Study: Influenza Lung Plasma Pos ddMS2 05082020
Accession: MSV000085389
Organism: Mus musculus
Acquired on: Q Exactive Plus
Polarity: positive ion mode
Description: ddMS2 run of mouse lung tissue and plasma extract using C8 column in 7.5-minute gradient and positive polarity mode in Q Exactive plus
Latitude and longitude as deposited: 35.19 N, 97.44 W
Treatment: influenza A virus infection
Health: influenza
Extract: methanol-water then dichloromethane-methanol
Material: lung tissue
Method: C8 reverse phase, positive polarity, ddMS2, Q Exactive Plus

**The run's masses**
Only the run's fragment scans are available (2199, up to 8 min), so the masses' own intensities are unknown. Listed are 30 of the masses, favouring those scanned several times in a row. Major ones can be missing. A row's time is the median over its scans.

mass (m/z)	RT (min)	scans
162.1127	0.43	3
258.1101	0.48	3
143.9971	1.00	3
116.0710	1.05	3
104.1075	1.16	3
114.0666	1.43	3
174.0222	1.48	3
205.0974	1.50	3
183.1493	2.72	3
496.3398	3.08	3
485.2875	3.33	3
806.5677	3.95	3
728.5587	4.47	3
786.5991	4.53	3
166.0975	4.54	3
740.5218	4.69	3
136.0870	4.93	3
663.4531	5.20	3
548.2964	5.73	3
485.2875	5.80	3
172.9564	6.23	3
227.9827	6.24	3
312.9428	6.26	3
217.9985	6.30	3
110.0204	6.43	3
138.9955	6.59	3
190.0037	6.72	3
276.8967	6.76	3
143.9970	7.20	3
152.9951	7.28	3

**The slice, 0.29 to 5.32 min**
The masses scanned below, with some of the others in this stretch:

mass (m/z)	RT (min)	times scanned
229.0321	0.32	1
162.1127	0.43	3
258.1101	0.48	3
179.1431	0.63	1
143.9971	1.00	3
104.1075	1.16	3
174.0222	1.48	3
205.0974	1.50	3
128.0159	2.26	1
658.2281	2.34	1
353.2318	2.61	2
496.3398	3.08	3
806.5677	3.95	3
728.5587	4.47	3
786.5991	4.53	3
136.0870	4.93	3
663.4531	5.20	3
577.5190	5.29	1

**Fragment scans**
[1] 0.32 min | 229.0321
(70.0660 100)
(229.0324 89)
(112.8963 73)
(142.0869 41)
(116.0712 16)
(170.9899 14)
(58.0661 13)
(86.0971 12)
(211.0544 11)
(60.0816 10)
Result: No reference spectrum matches. Formula: undetermined.

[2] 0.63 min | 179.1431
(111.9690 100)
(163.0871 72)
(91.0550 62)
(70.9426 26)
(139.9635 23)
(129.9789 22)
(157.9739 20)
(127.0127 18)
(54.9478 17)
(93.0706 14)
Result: Ion formula probably C12H19O+. Much of the strong signal is not assigned to this ion.

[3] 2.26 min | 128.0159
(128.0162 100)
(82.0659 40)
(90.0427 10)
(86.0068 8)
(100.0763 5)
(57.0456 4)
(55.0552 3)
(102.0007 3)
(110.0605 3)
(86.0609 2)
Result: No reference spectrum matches. Formula: undetermined. Precursor loses C2H2O to 86.0068.

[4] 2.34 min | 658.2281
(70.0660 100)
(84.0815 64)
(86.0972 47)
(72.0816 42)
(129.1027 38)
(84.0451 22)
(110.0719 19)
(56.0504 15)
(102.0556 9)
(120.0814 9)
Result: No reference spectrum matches. Formula: undetermined. By mass alone: 120.0814 C8H10N+, 110.0719 C5H8N3+, 102.0556 C4H8NO2+, 86.0972 C5H12N+, 84.0815 C5H10N+, 84.0451 C4H6NO+, 72.0816 C4H10N+, 70.0660 C4H8N+, 56.0504 C3H6N+. Commonly read as 110.0719 (histidine immonium), 86.0972 (leucine or isoleucine immonium), 84.0815 (lysine or pipecolate immonium), though other structures fit.

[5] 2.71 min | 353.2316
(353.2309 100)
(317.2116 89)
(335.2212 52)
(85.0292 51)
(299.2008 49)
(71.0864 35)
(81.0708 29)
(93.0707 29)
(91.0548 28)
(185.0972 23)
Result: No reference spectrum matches. Formula: undetermined. Precursor loses 2 H2O to 317.2116, 3 H2O to 299.2008. By mass alone: 93.0707 C7H9+, 91.0548 C7H7+, 85.0292 C4H5O2+, 81.0708 C6H9+, 71.0864 C5H11+. Commonly read as 91.0548 (benzyl or tropylium), though other structures fit.

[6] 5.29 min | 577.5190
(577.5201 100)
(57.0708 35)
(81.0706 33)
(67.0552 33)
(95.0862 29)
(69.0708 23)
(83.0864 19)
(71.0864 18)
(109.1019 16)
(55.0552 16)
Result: Ion formula probably C37H69O4+.
Fragment ions: 55.0552: C4H7+ | 57.0708: C4H9+ | 67.0552: C5H7+ | 69.0708: C5H9+ | 71.0864: C5H11+ | 81.0706: C6H9+ | 83.0864: C6H11+ | 95.0862: C7H11+ | 109.1019: C8H13+ | 577.5201: C37H69O4+ precursor

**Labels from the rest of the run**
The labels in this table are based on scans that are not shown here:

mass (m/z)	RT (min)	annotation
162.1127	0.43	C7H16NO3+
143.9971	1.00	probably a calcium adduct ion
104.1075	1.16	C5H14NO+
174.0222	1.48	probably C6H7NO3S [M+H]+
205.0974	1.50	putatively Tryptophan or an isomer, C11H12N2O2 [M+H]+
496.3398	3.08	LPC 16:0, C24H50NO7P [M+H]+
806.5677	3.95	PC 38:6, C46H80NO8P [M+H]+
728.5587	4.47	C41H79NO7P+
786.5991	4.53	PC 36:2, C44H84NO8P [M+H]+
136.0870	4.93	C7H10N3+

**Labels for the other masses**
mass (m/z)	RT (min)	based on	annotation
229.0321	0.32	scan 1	unlabelled
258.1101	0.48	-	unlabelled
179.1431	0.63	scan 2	tentatively C12H19O+ (the spectrum may be mixed)
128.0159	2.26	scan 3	unlabelled
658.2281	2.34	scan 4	unlabelled
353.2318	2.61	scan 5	unlabelled
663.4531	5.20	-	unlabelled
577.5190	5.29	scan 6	tentatively C37H69O4+